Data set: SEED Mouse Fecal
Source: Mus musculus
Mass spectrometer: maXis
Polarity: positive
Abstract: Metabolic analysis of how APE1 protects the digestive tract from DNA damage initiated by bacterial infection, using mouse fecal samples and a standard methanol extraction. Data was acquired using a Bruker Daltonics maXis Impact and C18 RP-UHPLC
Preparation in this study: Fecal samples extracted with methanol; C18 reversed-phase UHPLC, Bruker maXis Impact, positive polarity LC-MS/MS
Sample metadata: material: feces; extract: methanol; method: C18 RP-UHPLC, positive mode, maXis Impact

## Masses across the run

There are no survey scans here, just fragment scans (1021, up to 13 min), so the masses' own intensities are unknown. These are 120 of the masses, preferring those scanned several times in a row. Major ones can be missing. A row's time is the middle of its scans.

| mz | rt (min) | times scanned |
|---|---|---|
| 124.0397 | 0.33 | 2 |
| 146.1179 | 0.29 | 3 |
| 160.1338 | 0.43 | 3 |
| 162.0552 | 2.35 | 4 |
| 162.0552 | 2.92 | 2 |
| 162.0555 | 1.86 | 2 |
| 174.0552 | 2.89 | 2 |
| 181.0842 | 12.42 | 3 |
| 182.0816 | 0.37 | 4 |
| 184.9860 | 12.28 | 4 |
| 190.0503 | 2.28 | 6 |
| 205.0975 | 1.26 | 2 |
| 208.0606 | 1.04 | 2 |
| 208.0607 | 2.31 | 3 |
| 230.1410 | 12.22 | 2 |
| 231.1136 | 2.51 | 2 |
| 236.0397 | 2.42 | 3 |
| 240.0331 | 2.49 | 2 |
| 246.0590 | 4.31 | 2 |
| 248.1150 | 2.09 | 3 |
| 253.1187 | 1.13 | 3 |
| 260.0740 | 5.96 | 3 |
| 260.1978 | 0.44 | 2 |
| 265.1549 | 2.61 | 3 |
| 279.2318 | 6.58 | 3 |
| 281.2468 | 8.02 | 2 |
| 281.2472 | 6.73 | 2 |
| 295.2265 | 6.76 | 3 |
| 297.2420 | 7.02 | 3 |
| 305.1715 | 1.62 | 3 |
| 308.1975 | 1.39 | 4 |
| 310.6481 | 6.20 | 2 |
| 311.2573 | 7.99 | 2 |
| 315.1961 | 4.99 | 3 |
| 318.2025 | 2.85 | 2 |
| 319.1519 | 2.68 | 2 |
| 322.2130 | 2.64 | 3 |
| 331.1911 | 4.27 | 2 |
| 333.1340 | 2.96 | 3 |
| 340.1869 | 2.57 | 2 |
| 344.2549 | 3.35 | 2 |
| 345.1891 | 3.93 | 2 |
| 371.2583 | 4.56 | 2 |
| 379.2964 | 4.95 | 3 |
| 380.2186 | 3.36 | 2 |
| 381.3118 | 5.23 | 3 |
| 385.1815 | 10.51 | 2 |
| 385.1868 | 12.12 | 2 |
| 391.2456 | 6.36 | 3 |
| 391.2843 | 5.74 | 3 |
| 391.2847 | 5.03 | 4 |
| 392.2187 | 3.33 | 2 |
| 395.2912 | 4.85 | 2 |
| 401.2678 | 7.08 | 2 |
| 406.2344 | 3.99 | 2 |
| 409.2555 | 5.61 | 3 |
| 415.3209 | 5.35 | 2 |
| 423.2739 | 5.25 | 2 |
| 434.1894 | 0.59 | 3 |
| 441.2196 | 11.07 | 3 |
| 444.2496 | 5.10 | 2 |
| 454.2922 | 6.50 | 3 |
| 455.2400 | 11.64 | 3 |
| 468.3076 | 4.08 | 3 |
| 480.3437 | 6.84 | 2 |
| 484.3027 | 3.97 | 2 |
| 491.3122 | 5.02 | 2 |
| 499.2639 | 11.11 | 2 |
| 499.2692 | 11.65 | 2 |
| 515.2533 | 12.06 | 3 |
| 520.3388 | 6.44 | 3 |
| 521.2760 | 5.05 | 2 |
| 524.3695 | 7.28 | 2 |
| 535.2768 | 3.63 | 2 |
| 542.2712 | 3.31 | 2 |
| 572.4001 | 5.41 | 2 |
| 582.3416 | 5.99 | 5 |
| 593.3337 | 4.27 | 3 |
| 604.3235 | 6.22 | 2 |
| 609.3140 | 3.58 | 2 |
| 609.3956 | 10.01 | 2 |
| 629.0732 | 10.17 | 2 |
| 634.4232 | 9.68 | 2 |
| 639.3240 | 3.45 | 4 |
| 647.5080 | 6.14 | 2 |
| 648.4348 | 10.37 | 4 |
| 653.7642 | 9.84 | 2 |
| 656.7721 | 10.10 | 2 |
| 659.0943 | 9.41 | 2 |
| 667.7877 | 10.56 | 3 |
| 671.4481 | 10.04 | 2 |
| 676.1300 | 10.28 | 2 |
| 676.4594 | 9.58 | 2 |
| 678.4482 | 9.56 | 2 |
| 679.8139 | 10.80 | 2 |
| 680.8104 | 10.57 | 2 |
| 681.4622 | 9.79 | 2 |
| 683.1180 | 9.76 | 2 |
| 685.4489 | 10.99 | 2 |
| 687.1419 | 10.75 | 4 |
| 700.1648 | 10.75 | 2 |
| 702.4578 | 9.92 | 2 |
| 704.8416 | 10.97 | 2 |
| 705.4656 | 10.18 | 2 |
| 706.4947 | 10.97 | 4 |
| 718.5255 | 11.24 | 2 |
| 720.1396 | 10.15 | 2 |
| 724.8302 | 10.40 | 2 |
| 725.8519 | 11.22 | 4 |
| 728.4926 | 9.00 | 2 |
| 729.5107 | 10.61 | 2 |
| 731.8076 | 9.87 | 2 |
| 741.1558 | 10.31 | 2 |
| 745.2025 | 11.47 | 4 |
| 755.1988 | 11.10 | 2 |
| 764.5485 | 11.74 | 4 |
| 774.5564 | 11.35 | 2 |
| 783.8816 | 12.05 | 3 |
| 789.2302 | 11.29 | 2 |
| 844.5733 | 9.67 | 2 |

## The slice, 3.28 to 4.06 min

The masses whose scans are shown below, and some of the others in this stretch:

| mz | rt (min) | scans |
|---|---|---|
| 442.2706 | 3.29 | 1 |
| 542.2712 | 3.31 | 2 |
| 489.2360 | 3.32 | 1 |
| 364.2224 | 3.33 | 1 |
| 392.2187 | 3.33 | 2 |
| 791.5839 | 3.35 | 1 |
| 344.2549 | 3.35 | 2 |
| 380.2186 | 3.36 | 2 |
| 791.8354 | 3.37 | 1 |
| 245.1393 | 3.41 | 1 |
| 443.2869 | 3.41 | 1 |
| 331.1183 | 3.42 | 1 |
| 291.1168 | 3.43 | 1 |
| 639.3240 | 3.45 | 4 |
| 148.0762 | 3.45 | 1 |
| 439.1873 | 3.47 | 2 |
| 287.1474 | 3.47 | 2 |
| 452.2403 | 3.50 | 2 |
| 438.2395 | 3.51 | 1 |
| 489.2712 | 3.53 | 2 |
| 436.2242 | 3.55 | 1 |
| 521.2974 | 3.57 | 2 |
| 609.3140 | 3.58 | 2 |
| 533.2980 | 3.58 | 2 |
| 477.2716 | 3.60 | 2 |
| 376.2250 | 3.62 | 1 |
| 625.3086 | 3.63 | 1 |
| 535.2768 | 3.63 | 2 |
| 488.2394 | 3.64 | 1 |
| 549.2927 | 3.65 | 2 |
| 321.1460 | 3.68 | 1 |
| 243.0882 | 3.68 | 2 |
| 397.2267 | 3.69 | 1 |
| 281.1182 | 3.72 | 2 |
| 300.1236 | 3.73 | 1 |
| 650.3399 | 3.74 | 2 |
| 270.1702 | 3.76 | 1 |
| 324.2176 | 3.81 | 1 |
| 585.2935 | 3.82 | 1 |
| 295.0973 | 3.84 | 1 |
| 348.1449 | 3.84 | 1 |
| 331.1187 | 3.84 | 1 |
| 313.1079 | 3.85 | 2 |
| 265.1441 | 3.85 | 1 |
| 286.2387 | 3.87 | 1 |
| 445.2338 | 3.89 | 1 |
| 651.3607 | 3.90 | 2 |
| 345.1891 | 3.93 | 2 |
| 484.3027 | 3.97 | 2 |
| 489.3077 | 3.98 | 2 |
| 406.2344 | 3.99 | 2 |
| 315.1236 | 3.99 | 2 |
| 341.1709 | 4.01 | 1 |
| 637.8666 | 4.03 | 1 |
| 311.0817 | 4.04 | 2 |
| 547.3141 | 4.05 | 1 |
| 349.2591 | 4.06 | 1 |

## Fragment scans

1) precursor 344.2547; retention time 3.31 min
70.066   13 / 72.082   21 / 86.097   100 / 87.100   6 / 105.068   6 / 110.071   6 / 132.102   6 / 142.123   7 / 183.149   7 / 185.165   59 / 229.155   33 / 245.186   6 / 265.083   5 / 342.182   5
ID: [M+H]+ of C17H33N3O4; a weak lead is Leu-Val-Ile, CCC(C)C(NC(=O)C(NC(=O)C(N)CC(C)C)C(C)C)C(=O)O or something close to it.

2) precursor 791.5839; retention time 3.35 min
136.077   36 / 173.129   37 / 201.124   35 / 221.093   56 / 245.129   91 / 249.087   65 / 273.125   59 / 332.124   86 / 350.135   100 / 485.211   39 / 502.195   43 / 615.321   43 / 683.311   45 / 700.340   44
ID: By mass alone: 136.077 C8H10NO+. Often a marker: 136.077 (tyrosine immonium); isomers are possible.

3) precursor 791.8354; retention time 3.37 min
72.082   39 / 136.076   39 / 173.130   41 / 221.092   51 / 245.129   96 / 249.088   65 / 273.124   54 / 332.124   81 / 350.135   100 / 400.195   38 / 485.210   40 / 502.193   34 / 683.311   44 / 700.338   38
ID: By mass alone: 72.082 C4H10N+.

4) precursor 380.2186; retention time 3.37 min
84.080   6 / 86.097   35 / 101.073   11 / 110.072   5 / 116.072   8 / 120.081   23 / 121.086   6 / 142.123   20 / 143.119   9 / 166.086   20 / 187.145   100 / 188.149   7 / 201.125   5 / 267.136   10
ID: [M+H]+ of C19H29N3O5; a weak lead is Thr-Ile-Phe, CCC(C)C(NC(=O)C(N)C(C)O)C(=O)NC(Cc1ccccc1)C(=O)O or something close to it. Class: Polypeptides.
Structure candidates for C19H29N3O5 [M+H]+, most likely first: 0.44 Thr-Ile-Phe, CCC(C)C(NC(=O)C(N)C(C)O)C(=O)NC(Cc1ccccc1)C(=O)O; 0.07 Thr-Leu-Phe, CC(C)CC(NC(=O)C(N)C(C)O)C(=O)NC(Cc1ccccc1)C(=O)O; 0.49 something else

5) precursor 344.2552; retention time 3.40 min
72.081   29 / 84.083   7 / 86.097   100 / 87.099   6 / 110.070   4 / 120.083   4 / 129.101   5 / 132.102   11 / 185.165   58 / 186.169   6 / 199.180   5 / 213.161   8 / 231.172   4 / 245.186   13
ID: C17H34N3O4+; most likely C17H33N3O4 as [M+H]+. No structure assigned. Class: Polypeptides.
Structure candidates for C17H33N3O4 [M+H]+, most likely first: 0.06 Val-Ile-Ile, CCC(C)C(NC(=O)C(NC(=O)C(N)C(C)C)C(C)CC)C(=O)O; 0.04 Val-Ile-Leu, CCC(C)C(NC(=O)C(N)C(C)C)C(=O)NC(CC(C)C)C(=O)O; 0.03 Val-Leu-Ile, CCC(C)C(NC(=O)C(CC(C)C)NC(=O)C(N)C(C)C)C(=O)O; 0.87 something else

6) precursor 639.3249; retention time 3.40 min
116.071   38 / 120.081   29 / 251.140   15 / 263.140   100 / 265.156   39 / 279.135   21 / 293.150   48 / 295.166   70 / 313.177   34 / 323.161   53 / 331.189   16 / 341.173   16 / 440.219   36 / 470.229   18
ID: Tentative composition C30H47N4O11+.
Structure candidates for C30H46N4O11 [M+H]+, most likely first: 0.14 CC(C)CC(NC(=O)C(NCC(=O)C(O)C(O)C(O)CO)C(C)O)C(=O)NC(Cc1ccccc1)C(=O)N1CCCC1C(=O)O (in silico); 0.86 something else

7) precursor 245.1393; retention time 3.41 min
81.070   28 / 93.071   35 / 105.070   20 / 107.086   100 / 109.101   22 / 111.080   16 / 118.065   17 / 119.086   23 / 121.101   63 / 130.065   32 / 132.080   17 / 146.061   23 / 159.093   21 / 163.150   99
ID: Tentative composition C12H21O5+. Another ion of the same compound would help confirm this.

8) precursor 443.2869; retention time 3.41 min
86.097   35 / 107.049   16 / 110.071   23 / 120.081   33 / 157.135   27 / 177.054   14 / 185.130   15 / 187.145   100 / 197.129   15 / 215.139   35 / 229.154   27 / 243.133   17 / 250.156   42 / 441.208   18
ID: Fragment formulas: 250.156 C13H20N3O2+, 215.139 C10H19N2O3+, 187.145 C9H19N2O2+, 86.097 C5H12N+. Tentative composition C21H39N4O6+.

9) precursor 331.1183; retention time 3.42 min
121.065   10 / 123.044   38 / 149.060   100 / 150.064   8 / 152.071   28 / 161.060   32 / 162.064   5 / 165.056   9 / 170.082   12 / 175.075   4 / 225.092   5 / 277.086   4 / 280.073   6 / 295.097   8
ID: Tentative composition C18H19O6+. A better scan would help confirm this.

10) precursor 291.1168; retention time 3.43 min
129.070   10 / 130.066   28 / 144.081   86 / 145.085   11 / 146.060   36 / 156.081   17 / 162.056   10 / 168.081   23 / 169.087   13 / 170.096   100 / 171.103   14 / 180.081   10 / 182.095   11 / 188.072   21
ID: C15H19N2O2S+; most likely C15H18N2O2S as [M+H]+. No structure assigned.
Structure candidates for C15H18N2O2S [M+H]+, most likely first: 0.18 CSCCC1NC(C(=O)O)Cc2c1[nH]c1ccccc21 (in silico); 0.82 something else

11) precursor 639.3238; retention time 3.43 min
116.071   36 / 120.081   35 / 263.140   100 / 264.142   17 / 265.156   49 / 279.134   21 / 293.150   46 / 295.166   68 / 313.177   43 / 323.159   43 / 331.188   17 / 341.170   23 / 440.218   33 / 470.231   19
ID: Tentative composition C30H47N4O11+.
Structure candidates for C30H46N4O11 [M+H]+, most likely first: 0.14 CC(C)CC(NC(=O)C(NCC(=O)C(O)C(O)C(O)CO)C(C)O)C(=O)NC(Cc1ccccc1)C(=O)N1CCCC1C(=O)O (in silico); 0.86 something else

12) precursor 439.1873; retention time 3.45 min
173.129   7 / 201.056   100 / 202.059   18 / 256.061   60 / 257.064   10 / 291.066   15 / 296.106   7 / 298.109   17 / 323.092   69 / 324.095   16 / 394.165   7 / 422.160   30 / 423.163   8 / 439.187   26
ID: Assigned ions: 422.160 C24H24NO6+, 323.092 C19H15O5+, 298.109 C17H16NO4+, 291.066 C18H11O4+, 256.061 C14H10NO4+, 201.056 C12H9O3+. C24H27N2O6+; most likely C24H26N2O6 as [M+H]+. No structure assigned.

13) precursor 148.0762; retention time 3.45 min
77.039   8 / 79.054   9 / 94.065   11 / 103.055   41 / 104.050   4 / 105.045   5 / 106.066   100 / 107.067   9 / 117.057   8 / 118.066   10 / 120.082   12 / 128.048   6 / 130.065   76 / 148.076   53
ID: [M+H]+ of C9H9NO, probably O=C1CCc2ccccc2N1. Class: Quinolines and derivatives.
Structure candidates for C9H9NO [M+H]+, most likely first: 0.81 O=C1CCc2ccccc2N1; 0.19 something else

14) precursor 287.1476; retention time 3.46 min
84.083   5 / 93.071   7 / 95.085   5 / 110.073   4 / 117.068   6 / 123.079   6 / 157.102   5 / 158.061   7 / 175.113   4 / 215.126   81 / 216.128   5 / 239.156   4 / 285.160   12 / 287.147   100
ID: Tentative composition C12H24NaO6+. A better scan would help confirm this.

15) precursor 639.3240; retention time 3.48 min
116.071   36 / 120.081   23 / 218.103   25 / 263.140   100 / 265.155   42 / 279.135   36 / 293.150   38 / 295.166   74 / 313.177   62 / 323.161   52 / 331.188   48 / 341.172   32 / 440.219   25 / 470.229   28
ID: Tentative composition C30H47N4O11+.
Structure candidates for C30H46N4O11 [M+H]+, most likely first: 0.14 CC(C)CC(NC(=O)C(NCC(=O)C(O)C(O)C(O)CO)C(C)O)C(=O)NC(Cc1ccccc1)C(=O)N1CCCC1C(=O)O (in silico); 0.86 something else

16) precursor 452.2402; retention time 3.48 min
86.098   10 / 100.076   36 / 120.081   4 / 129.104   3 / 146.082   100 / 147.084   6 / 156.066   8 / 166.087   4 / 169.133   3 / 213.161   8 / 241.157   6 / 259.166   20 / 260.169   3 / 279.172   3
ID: C22H34N3O7+; most likely C22H33N3O7 as [M+H]+. No structure assigned. Class: Carboxylic acids and derivatives.

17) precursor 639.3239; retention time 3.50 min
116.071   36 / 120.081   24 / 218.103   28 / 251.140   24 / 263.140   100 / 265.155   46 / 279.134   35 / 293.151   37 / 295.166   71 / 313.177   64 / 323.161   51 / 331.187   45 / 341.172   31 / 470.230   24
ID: Tentative composition C30H47N4O11+.
Structure candidates for C30H46N4O11 [M+H]+, most likely first: 0.14 CC(C)CC(NC(=O)C(NCC(=O)C(O)C(O)C(O)CO)C(C)O)C(=O)NC(Cc1ccccc1)C(=O)N1CCCC1C(=O)O (in silico); 0.86 something else

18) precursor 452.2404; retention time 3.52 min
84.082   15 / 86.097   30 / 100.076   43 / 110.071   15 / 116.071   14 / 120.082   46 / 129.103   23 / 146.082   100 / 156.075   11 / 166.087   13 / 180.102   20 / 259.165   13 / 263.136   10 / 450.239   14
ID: C22H34N3O7+; most likely C22H33N3O7 as [M+H]+. No structure assigned. Class: Carboxylic acids and derivatives. A better scan would help confirm this.

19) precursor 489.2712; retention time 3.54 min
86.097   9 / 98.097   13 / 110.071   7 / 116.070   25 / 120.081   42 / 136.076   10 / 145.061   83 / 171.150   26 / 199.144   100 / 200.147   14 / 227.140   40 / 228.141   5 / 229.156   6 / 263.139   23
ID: Tentative composition C25H37N4O6+.

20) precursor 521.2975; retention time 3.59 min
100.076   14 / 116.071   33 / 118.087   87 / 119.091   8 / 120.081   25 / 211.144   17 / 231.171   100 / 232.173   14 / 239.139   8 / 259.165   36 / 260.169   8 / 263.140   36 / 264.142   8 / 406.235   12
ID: Tentative composition C26H41N4O7+.

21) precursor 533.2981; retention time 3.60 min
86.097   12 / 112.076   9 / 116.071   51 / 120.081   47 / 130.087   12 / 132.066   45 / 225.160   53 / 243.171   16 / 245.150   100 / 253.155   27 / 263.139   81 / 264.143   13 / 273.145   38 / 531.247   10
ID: C27H41N4O7+; most likely C27H40N4O7 as [M+H]+. No structure assigned.

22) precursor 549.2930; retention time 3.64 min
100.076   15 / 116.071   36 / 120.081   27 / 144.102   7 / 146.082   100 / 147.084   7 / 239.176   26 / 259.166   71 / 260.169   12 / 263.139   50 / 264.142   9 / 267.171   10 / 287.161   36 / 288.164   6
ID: Tentative composition C27H41N4O8+.

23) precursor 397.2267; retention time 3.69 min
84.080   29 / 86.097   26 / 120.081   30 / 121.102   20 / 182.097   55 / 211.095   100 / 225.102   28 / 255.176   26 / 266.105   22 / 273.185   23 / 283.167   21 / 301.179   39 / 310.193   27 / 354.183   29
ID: By mass alone: 121.102 C9H13+, 120.081 C8H10N+, 86.097 C5H12N+, 84.080 C5H10N+. Often a marker: 120.081 (phenylalanine immonium), 86.097 (leucine or isoleucine immonium), 84.080 (lysine or pipecolate immonium); isomers are possible.

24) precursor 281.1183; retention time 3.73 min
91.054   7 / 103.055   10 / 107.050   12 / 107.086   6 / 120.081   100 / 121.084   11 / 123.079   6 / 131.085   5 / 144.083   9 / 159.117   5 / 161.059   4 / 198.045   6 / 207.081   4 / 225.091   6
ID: By mass alone: 120.081 C8H10N+, 107.086 C8H11+, 103.055 C8H7+, 91.054 C7H7+. Often a marker: 120.081 (phenylalanine immonium); isomers are possible.

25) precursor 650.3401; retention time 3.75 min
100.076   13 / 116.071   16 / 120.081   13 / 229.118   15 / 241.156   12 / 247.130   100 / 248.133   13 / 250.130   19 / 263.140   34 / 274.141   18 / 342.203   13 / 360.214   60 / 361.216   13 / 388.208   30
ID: C31H48N5O10+; most likely C31H47N5O10 as [M+H]+. No structure assigned. Class: Carboxylic acids and derivatives.

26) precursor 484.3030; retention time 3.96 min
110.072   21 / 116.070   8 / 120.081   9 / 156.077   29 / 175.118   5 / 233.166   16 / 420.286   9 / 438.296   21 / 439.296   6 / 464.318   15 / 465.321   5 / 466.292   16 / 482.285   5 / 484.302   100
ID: Candidate ion formulas, none certain: C24H42N3O7+, score 0.35. Neutral losses: H2O to 466.292, CH2O2 to 438.296, CH2O2 + H2O to 420.286. By mass alone: 120.081 C8H10N+, 116.070 C5H10NO2+. Often a marker: 120.081 (phenylalanine immonium); isomers are possible.

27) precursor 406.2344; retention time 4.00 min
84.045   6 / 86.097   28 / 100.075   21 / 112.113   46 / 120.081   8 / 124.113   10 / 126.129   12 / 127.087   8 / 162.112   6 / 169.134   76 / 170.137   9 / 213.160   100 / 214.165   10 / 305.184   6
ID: Tentative composition C21H32N3O5+.

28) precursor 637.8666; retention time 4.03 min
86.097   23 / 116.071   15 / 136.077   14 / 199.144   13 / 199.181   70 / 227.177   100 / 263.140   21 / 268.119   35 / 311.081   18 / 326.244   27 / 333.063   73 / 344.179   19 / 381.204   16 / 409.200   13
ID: By mass alone: 136.077 C8H10NO+, 116.071 C5H10NO2+, 86.097 C5H12N+. Often a marker: 86.097 (leucine or isoleucine immonium); isomers are possible.

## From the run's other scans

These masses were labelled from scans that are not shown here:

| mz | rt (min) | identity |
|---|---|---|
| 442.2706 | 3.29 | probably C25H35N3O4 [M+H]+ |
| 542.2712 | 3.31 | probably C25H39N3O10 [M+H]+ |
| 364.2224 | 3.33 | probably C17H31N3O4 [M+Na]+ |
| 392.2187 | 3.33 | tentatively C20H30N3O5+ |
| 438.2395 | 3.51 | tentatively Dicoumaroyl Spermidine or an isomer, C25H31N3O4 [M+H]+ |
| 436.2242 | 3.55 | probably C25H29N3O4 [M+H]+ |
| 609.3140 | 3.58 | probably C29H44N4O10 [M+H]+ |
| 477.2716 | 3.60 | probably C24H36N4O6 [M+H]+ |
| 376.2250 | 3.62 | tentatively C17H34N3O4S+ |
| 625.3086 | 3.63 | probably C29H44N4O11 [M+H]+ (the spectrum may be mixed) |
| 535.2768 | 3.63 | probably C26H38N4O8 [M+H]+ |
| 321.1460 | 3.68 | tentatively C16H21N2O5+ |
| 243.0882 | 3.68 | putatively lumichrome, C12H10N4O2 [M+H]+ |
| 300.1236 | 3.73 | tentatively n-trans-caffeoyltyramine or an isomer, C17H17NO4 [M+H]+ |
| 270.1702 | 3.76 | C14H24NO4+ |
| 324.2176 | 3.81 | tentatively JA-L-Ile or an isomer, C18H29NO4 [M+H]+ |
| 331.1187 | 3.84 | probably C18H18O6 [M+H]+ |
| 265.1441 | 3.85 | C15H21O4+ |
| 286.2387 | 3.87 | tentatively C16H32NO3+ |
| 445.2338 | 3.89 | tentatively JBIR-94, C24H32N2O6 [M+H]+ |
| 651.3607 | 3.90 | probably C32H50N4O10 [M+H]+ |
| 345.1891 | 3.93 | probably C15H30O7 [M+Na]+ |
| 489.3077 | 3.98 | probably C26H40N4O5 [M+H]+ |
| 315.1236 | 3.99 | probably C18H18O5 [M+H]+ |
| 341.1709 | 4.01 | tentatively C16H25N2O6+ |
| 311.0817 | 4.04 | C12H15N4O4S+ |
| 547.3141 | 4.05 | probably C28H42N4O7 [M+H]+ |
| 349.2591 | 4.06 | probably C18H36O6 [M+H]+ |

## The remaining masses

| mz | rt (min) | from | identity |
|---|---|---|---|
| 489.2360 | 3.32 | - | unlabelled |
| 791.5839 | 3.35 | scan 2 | unlabelled |
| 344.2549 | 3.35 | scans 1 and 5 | tentatively Leu-Val-Ile or an isomer, C17H33N3O4 [M+H]+ |
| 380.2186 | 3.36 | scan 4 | tentatively Thr-Ile-Phe or an isomer, C19H29N3O5 [M+H]+ |
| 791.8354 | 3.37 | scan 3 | unlabelled |
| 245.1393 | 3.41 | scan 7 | tentatively C12H21O5+ |
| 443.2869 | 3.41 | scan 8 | tentatively C21H39N4O6+ |
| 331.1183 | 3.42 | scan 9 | tentatively C18H19O6+ |
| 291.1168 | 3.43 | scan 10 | probably C15H18N2O2S [M+H]+ |
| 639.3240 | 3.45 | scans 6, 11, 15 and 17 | tentatively C30H47N4O11+ |
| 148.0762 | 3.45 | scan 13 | likely O=C1CCc2ccccc2N1, C9H9NO [M+H]+ |
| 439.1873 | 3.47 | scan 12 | probably C24H26N2O6 [M+H]+ |
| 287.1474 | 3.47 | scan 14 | tentatively C12H24NaO6+ |
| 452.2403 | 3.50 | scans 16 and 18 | probably C22H33N3O7 [M+H]+ |
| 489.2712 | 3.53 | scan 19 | tentatively C25H37N4O6+ |
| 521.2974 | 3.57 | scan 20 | tentatively C26H41N4O7+ |
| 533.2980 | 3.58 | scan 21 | probably C27H40N4O7 [M+H]+ |
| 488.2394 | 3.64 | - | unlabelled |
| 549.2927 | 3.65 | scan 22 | tentatively C27H41N4O8+ |
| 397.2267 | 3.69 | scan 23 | unlabelled |
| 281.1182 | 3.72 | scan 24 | unlabelled |
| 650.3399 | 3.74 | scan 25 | probably C31H47N5O10 [M+H]+ |
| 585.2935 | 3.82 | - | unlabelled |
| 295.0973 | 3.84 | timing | probably [M+H-2H2O]+ of the molecule that gives 331.1187 (C18H18O6) |
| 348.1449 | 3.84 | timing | probably [M+NH4]+ of the molecule that gives 331.1187 (C18H18O6) |
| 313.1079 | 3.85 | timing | probably [M+H-H2O]+ of the molecule that gives 331.1187 (C18H18O6) |
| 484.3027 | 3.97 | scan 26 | unlabelled |
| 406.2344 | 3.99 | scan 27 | tentatively C21H32N3O5+ |
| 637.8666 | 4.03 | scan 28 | unlabelled |

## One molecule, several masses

- At 3.84 min, 4 masses probably come from one molecule, C18H18O6: 331.1187 [M+H]+, 348.1449 [M+NH4]+, 313.1079 [M+H-H2O]+ and 295.0973 [M+H-2H2O]+.